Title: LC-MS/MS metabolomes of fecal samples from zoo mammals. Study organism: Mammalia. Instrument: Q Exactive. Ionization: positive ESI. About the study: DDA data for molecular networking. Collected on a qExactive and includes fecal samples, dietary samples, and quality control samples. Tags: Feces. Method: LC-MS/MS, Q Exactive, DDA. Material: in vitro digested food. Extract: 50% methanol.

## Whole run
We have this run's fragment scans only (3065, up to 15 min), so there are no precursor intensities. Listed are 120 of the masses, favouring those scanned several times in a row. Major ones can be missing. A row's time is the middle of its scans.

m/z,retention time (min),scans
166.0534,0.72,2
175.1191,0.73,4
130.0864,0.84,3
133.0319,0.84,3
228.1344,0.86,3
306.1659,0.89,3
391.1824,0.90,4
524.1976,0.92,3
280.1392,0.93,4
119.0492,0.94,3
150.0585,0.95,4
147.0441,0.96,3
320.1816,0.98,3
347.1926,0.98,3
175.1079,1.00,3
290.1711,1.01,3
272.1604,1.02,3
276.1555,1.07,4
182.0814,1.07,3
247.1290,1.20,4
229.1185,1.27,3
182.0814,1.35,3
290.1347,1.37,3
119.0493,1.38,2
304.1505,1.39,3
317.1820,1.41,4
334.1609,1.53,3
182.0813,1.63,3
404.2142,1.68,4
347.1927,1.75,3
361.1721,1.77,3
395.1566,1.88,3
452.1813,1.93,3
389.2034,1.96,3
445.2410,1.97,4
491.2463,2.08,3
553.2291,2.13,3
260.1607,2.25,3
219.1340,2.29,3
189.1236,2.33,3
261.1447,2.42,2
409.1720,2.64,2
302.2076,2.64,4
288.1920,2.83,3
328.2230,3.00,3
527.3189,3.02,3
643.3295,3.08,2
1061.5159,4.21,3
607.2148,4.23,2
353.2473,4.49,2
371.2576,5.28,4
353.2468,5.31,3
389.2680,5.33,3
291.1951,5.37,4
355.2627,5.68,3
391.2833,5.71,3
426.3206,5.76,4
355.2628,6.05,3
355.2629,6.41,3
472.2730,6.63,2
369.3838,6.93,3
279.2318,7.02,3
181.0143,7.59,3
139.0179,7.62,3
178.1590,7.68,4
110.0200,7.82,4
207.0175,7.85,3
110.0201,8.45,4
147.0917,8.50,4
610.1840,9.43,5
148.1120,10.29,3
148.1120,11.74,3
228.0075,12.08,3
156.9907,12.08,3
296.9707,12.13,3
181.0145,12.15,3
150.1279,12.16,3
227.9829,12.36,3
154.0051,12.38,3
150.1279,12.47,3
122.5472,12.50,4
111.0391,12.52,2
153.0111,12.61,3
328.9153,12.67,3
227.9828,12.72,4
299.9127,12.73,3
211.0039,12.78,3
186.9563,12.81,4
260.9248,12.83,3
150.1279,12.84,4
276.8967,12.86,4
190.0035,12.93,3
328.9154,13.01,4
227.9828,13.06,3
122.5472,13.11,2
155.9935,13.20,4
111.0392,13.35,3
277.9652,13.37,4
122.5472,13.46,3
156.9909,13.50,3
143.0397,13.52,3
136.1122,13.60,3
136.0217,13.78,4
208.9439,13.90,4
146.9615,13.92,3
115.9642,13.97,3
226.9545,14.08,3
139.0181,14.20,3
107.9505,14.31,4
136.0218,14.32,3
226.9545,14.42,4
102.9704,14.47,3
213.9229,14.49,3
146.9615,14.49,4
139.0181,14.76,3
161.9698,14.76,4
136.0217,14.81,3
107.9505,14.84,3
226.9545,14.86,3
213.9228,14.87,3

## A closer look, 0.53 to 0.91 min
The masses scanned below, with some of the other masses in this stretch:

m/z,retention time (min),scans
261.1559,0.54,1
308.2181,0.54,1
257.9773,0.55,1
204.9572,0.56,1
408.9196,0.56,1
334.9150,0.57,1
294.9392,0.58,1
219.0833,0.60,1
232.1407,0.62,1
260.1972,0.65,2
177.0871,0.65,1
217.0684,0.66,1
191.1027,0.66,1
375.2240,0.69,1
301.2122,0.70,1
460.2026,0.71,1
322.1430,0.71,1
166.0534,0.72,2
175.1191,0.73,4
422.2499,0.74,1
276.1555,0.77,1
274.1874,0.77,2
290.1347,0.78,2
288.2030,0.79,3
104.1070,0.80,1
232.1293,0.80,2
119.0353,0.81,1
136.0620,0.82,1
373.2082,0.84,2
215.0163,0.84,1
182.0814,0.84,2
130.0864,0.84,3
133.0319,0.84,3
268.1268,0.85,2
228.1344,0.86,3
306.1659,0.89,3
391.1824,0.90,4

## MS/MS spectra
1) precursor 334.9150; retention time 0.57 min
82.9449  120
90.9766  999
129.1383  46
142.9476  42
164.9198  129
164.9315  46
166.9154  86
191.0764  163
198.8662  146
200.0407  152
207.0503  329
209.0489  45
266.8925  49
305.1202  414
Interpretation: Reads as inorganic or metal-containing ion. A better scan would help confirm this. Confidence 0.78.

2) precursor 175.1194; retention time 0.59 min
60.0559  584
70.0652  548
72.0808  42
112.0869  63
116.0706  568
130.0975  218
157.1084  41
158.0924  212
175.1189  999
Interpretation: [M+H]+, C6H14N4O2, NC(=N)NCCCC(N)C(=O)O, Arginine [level 2].
Assigned peaks:
- m/z 70.0652 C4H8N+
- m/z 72.0808 C4H10N+
- m/z 112.0869 C5H10N3+ (CH5NO2 lost)
- m/z 116.0706 C5H10NO2+ from *CCCC(N)C(=O)O
- m/z 130.0975 C5H12N3O+ (CH3NO lost)
- m/z 157.1084 C6H13N4O+ (H2O lost)
- m/z 158.0924 C6H12N3O2+ (NH3 lost)
- m/z 175.1189 C6H15N4O2+ precursor

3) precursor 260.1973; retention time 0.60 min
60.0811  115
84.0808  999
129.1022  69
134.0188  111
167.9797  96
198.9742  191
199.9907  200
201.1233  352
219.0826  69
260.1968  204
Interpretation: Composition C12H26N3O3+; not identified further. Confidence 0.97.
Possible structures for C12H26N3O3 [M]+ (probability):
- CC(NC(=O)C(N)CCCC[N+](C)(C)C)C(=O)O (in silico) (0.05)
- C[N+](C)(C)CCC(=O)NCCCCC(N)C(=O)O (in silico) (0.03)
- C[N+](C)(C)CCC(=O)NC(CCCCN)C(=O)O (in silico) (0.03)
- something else (0.89)
Assigned peaks:
- m/z 60.0811 C3H10N+
- m/z 84.0808 C5H10N+
- m/z 129.1022 C6H13N2O+
- m/z 201.1233 C9H17N2O3+ (C3H9N lost)
- m/z 260.1968 C12H26N3O3+ precursor

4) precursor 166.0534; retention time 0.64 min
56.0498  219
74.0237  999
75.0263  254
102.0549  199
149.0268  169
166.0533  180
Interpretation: C5H11NO3S, seen as [M+H]+. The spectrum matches Methionine sulfoxide, CS(=O)CCC(N)C(=O)O (MSI level 2).
Assigned peaks:
- m/z 56.0498 C3H6N+
- m/z 74.0237 C2H4NO2+ (C3H8OS lost)
- m/z 102.0549 C4H8NO2+ from *CCC(N)C(=O)O
- m/z 149.0268 C5H9O3S+ (NH3 lost)
- m/z 166.0533 C5H12NO3S+ precursor

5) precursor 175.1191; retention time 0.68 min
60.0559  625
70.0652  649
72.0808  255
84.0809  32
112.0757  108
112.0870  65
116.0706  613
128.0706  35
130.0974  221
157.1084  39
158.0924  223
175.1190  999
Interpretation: Level 2: Arginine | C6H14N4O2 | [M+H]+ | NC(=N)NCCCC(N)C(=O)O.
Assigned peaks:
- m/z 70.0652 C4H8N+
- m/z 72.0808 C4H10N+
- m/z 112.0870 C5H10N3+ (CH5NO2 lost)
- m/z 116.0706 C5H10NO2+ from *CCCC(N)C(=O)O
- m/z 130.0974 C5H12N3O+ (CH3NO lost)
- m/z 157.1084 C6H13N4O+ (H2O lost)
- m/z 158.0924 C6H12N3O2+ (NH3 lost)
- m/z 175.1190 C6H15N4O2+ precursor

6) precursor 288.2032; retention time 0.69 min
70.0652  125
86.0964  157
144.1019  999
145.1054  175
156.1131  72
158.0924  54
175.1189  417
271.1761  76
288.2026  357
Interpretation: C12H26N5O3+; most likely C12H25N5O3 as [M+H]+. No structure assigned. Confidence 0.86.
Possible structures for C12H25N5O3 [M+H]+ (probability):
- isoleucylarginine, CCC(C)C(N)C(=O)NC(CCCN=C(N)N)C(=O)O (0.30)
- LR dipeptide, CC(C)CC(N)C(=O)NC(CCCN=C(N)N)C(=O)O (0.26)
- something else (0.44)
Assigned peaks:
- m/z 70.0652 C4H8N+
- m/z 86.0964 C5H12N+
- m/z 144.1019 C7H14NO2+
- m/z 156.1131 C7H14N3O+
- m/z 158.0924 C6H12N3O2+
- m/z 175.1189 C6H15N4O2+
- m/z 271.1761 C12H23N4O3+ (NH3 lost)
- m/z 288.2026 C12H26N5O3+ precursor

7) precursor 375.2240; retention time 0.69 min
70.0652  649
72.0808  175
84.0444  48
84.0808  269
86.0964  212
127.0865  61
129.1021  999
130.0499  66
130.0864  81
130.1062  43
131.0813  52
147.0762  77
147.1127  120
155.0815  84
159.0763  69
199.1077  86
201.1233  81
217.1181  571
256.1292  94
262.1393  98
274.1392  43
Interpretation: Tentatively Asp-Lys-Leu, CC(C)CC(NC(=O)C(CCCCN)NC(=O)C(N)CC(=O)O)C(=O)O or a related isomer (C16H30N4O6, [M+H]+). Confidence 0.51.
Assigned peaks:
- m/z 70.0652 C4H8N+
- m/z 72.0808 C4H10N+
- m/z 84.0444 C4H6NO+
- m/z 84.0808 C5H10N+
- m/z 86.0964 C5H12N+
- m/z 127.0865 C6H11N2O+
- m/z 129.1021 C6H13N2O+
- m/z 130.0499 C5H8NO3+
- m/z 130.0864 C6H12NO2+
- m/z 131.0813 C5H11N2O2+
- m/z 147.0762 C5H11N2O3+
- m/z 147.1127 C6H15N2O2+
- m/z 155.0815 C7H11N2O2+
- m/z 159.0763 C6H11N2O3+
- m/z 199.1077 C9H15N2O3+
- m/z 201.1233 C9H17N2O3+
- m/z 217.1181 C9H17N2O4+
- m/z 256.1292 C11H18N3O4+
- m/z 262.1393 C10H20N3O5+
- m/z 274.1392 C11H20N3O5+

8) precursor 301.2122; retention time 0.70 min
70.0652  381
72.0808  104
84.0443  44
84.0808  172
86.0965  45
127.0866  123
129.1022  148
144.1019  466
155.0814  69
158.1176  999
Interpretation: C15H29N2O4+; most likely C15H28N2O4 as [M+H]+. No structure assigned. Confidence 0.78. Class: Carboxylic acids and derivatives.
Assigned peaks:
- m/z 70.0652 C4H8N+
- m/z 72.0808 C4H10N+
- m/z 84.0443 C4H6NO+
- m/z 84.0808 C5H10N+
- m/z 86.0965 C5H12N+
- m/z 127.0866 C6H11N2O+
- m/z 129.1022 C6H13N2O+
- m/z 144.1019 C7H14NO2+
- m/z 155.0814 C7H11N2O2+
- m/z 158.1176 C8H16NO2+

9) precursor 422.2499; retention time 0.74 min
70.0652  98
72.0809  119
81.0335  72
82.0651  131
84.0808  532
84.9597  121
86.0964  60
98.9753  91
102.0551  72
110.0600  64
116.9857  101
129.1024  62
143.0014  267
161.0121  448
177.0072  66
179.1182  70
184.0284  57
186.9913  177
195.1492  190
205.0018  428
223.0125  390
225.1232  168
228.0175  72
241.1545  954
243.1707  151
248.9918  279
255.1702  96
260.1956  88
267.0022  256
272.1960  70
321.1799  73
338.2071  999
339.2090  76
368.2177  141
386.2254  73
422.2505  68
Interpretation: Tentative composition C18H36N3O8+. Confidence 0.54.
Assigned peaks:
- m/z 70.0652 C4H8N+
- m/z 72.0809 C4H10N+
- m/z 81.0335 C5H5O+
- m/z 82.0651 C5H8N+
- m/z 84.0808 C5H10N+
- m/z 86.0964 C5H12N+
- m/z 102.0551 C4H8NO2+
- m/z 110.0600 C6H8NO+
- m/z 129.1024 C6H13N2O+
- m/z 179.1182 C10H15N2O+
- m/z 195.1492 C11H19N2O+
- m/z 225.1232 C11H17N2O3+
- m/z 241.1545 C12H21N2O3+
- m/z 243.1707 C12H23N2O3+
- m/z 255.1702 C13H23N2O3+
- m/z 272.1960 C13H26N3O3+
- m/z 321.1799 C17H25N2O4+
- m/z 338.2071 C17H28N3O4+
- m/z 368.2177 C18H30N3O5+ (3 H2O lost)
- m/z 422.2505 C18H36N3O8+ precursor

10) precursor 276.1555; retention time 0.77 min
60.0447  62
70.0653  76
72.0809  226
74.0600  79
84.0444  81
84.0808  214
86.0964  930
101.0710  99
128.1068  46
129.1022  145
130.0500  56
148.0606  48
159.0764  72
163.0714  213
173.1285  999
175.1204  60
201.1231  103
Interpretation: C11H22N3O5+; most likely C11H21N3O5 as [M+H]+. No structure assigned. Confidence 0.99.
Assigned peaks:
- m/z 60.0447 C2H6NO+
- m/z 70.0653 C4H8N+
- m/z 72.0809 C4H10N+
- m/z 74.0600 C3H8NO+
- m/z 84.0444 C4H6NO+
- m/z 84.0808 C5H10N+
- m/z 86.0964 C5H12N+
- m/z 101.0710 C4H9N2O+
- m/z 128.1068 C7H14NO+
- m/z 129.1022 C6H13N2O+
- m/z 130.0500 C5H8NO3+
- m/z 148.0606 C5H10NO4+
- m/z 159.0764 C6H11N2O3+
- m/z 163.0714 C5H11N2O4+
- m/z 173.1285 C8H17N2O2+
- m/z 201.1231 C9H17N2O3+ (C2H5NO2 lost)

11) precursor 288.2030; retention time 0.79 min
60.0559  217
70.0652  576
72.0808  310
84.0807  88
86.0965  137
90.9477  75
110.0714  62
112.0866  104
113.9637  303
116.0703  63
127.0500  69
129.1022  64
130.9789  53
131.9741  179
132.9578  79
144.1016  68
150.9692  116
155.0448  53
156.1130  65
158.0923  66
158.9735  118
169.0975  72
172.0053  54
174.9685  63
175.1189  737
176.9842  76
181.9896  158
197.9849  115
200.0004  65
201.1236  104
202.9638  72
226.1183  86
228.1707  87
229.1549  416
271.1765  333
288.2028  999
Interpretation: Composition C12H26N5O3+; not identified further. Confidence 0.96. Class: Carboxylic acids and derivatives.
Possible structures for C12H25N5O3 [M+H]+ (probability):
- Arginylleucine, CC(C)CC(NC(=O)C(N)CCCNC(=N)N)C(=O)O (0.09)
- LR dipeptide, CC(C)CC(N)C(=O)NC(CCCN=C(N)N)C(=O)O (0.06)
- CCC(C)C(NC(=O)C(N)CCCN=C(N)N)C(=O)O (0.04)
- isoleucylarginine, CCC(C)C(N)C(=O)NC(CCCN=C(N)N)C(=O)O (0.03)
- something else (0.78)
Assigned peaks:
- m/z 70.0652 C4H8N+
- m/z 72.0808 C4H10N+
- m/z 84.0807 C5H10N+
- m/z 86.0965 C5H12N+
- m/z 110.0714 C5H8N3+
- m/z 112.0866 C5H10N3+
- m/z 116.0703 C5H10NO2+
- m/z 127.0500 C5H7N2O2+
- m/z 129.1022 C6H13N2O+
- m/z 144.1016 C7H14NO2+
- m/z 155.0448 C6H7N2O3+
- m/z 156.1130 C7H14N3O+
- m/z 158.0923 C6H12N3O2+
- m/z 169.0975 C8H13N2O2+
- m/z 175.1189 C6H15N4O2+
- m/z 201.1236 C9H17N2O3+ (C3H9N3 lost)
- m/z 228.1707 C11H22N3O2+ (CH4N2O lost)
- m/z 229.1549 C11H21N2O3+ (CH5N3 lost)
- m/z 271.1765 C12H23N4O3+ (NH3 lost)
- m/z 288.2028 C12H26N5O3+ precursor

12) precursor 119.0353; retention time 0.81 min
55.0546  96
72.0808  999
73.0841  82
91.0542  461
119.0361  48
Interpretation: Tentative composition C5H3N4+. This ion alone may not settle the call. Much of the strong signal is not assigned to this ion.

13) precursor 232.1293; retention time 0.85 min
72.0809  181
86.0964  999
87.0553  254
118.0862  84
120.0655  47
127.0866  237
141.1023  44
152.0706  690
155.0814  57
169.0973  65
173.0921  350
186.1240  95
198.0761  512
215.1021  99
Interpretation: C9H18N3O4+; most likely C9H17N3O4 as [M+H]+. No structure assigned. Confidence 1.00.
Possible structures for C9H17N3O4 [M+H]+ (probability):
- Asn-Val, CC(C)C(NC(=O)C(N)CC(N)=O)C(=O)O (0.32)
- something else (0.68)
Assigned peaks:
- m/z 72.0809 C4H10N+
- m/z 86.0964 C5H12N+
- m/z 87.0553 C3H7N2O+
- m/z 118.0862 C5H12NO2+
- m/z 120.0655 C4H10NO3+
- m/z 127.0866 C6H11N2O+
- m/z 141.1023 C7H13N2O+ (C2H5NO3 lost)
- m/z 152.0706 C8H10NO2+
- m/z 155.0814 C7H11N2O2+ (C2H7NO2 lost)
- m/z 169.0973 C8H13N2O2+ (CH5NO2 lost)
- m/z 173.0921 C7H13N2O3+ (C2H5NO lost)
- m/z 186.1240 C8H16N3O2+ (CH2O2 lost)
- m/z 215.1021 C9H15N2O4+ (NH3 lost)

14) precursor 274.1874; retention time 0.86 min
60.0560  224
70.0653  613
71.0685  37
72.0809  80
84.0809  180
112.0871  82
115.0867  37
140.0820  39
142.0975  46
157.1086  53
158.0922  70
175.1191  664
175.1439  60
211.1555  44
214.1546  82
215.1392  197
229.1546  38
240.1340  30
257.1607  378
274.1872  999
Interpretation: C11H24N5O3+; most likely C11H23N5O3 as [M+H]+. No structure assigned. Confidence 0.97.
Assigned peaks:
- m/z 70.0653 C4H8N+
- m/z 72.0809 C4H10N+
- m/z 84.0809 C5H10N+
- m/z 112.0871 C5H10N3+
- m/z 115.0867 C5H11N2O+
- m/z 140.0820 C6H10N3O+
- m/z 142.0975 C6H12N3O+
- m/z 157.1086 C6H13N4O+
- m/z 158.0922 C6H12N3O2+
- m/z 175.1191 C6H15N4O2+ (C5H9NO lost)
- m/z 175.1439 C8H19N2O2+ (C3H5N3O lost)
- m/z 211.1555 C10H19N4O+ (CH5NO2 lost)
- m/z 214.1546 C10H20N3O2+ (CH4N2O lost)
- m/z 215.1392 C10H19N2O3+ (CH5N3 lost)
- m/z 257.1607 C11H21N4O3+ (NH3 lost)
- m/z 274.1872 C11H24N5O3+ precursor

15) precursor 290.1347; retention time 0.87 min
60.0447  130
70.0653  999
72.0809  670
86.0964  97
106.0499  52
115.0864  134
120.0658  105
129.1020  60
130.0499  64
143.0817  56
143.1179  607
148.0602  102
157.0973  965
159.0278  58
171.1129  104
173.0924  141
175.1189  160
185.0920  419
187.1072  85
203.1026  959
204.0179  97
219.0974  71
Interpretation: C11H20N3O6+; most likely C11H19N3O6 as [M+H]+. No structure assigned. Confidence 0.99.
Possible structures for C11H19N3O6 [M+H]+ (probability):
- Ser-Pro-Ser, NC(CO)C(=O)N1CCCC1C(=O)NC(CO)C(=O)O (0.41)
- Pro-Ser-Ser, O=C(O)C(CO)NC(=O)C(CO)NC(=O)C1CCCN1 (0.03)
- something else (0.56)
Assigned peaks:
- m/z 60.0447 C2H6NO+
- m/z 70.0653 C4H8N+
- m/z 72.0809 C4H10N+
- m/z 86.0964 C5H12N+
- m/z 106.0499 C3H8NO3+
- m/z 115.0864 C5H11N2O+
- m/z 120.0658 C4H10NO3+
- m/z 129.1020 C6H13N2O+
- m/z 130.0499 C5H8NO3+
- m/z 143.0817 C6H11N2O2+
- m/z 143.1179 C7H15N2O+
- m/z 148.0602 C5H10NO4+
- m/z 157.0973 C7H13N2O2+
- m/z 171.1129 C8H15N2O2+
- m/z 173.0924 C7H13N2O3+
- m/z 185.0920 C8H13N2O3+
- m/z 187.1072 C8H15N2O3+
- m/z 203.1026 C8H15N2O4+ (C3H5NO2 lost)
- m/z 219.0974 C8H15N2O5+ (C3H5NO lost)

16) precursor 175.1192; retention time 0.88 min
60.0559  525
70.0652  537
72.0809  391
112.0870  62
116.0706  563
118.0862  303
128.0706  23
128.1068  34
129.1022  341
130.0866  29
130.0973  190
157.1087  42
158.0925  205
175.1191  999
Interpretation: Level 3: C6H14N4O2 | [M+H]+ | Arginine or isomer | N=C(N)NCCCC(N)C(=O)O.
Assigned peaks:
- m/z 70.0652 C4H8N+
- m/z 72.0809 C4H10N+
- m/z 112.0870 C5H10N3+ (CH5NO2 lost)
- m/z 116.0706 C5H10NO2+ (CH5N3 lost)
- m/z 130.0973 C5H12N3O+ (CH3NO lost)
- m/z 157.1087 C6H13N4O+ (H2O lost)
- m/z 158.0925 C6H12N3O2+ (NH3 lost)
- m/z 175.1191 C6H15N4O2+ precursor

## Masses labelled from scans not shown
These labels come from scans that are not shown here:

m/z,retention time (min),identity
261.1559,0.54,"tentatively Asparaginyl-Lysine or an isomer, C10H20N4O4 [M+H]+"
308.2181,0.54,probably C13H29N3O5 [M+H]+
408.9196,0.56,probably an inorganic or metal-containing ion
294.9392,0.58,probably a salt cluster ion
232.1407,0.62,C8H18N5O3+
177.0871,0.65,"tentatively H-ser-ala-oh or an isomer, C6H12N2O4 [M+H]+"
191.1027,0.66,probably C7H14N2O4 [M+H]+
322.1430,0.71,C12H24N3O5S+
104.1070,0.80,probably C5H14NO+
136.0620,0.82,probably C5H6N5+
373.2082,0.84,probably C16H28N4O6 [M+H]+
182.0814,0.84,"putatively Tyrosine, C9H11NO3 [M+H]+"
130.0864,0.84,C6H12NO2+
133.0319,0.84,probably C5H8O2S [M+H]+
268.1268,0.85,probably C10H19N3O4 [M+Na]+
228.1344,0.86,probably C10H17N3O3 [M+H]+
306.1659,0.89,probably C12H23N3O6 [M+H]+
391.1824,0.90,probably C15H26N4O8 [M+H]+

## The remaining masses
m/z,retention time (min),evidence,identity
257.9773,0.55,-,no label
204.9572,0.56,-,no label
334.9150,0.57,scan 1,probably an inorganic or metal-containing ion
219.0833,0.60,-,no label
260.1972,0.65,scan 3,C12H26N3O3+
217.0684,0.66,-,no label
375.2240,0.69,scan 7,"tentatively Asp-Lys-Leu or an isomer, C16H30N4O6 [M+H]+"
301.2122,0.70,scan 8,probably C15H28N2O4 [M+H]+
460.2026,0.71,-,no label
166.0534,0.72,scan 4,"putatively Methionine sulfoxide, C5H11NO3S [M+H]+"
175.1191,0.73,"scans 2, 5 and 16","putatively Arginine, C6H14N4O2 [M+H]+"
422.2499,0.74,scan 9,tentatively C18H36N3O8+
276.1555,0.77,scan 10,probably C11H21N3O5 [M+H]+
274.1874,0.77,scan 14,probably C11H23N5O3 [M+H]+
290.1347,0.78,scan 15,probably C11H19N3O6 [M+H]+
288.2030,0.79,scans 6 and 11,probably C12H25N5O3 [M+H]+
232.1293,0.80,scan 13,probably C9H17N3O4 [M+H]+
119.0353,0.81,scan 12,tentatively C5H3N4+ (the spectrum may be mixed)
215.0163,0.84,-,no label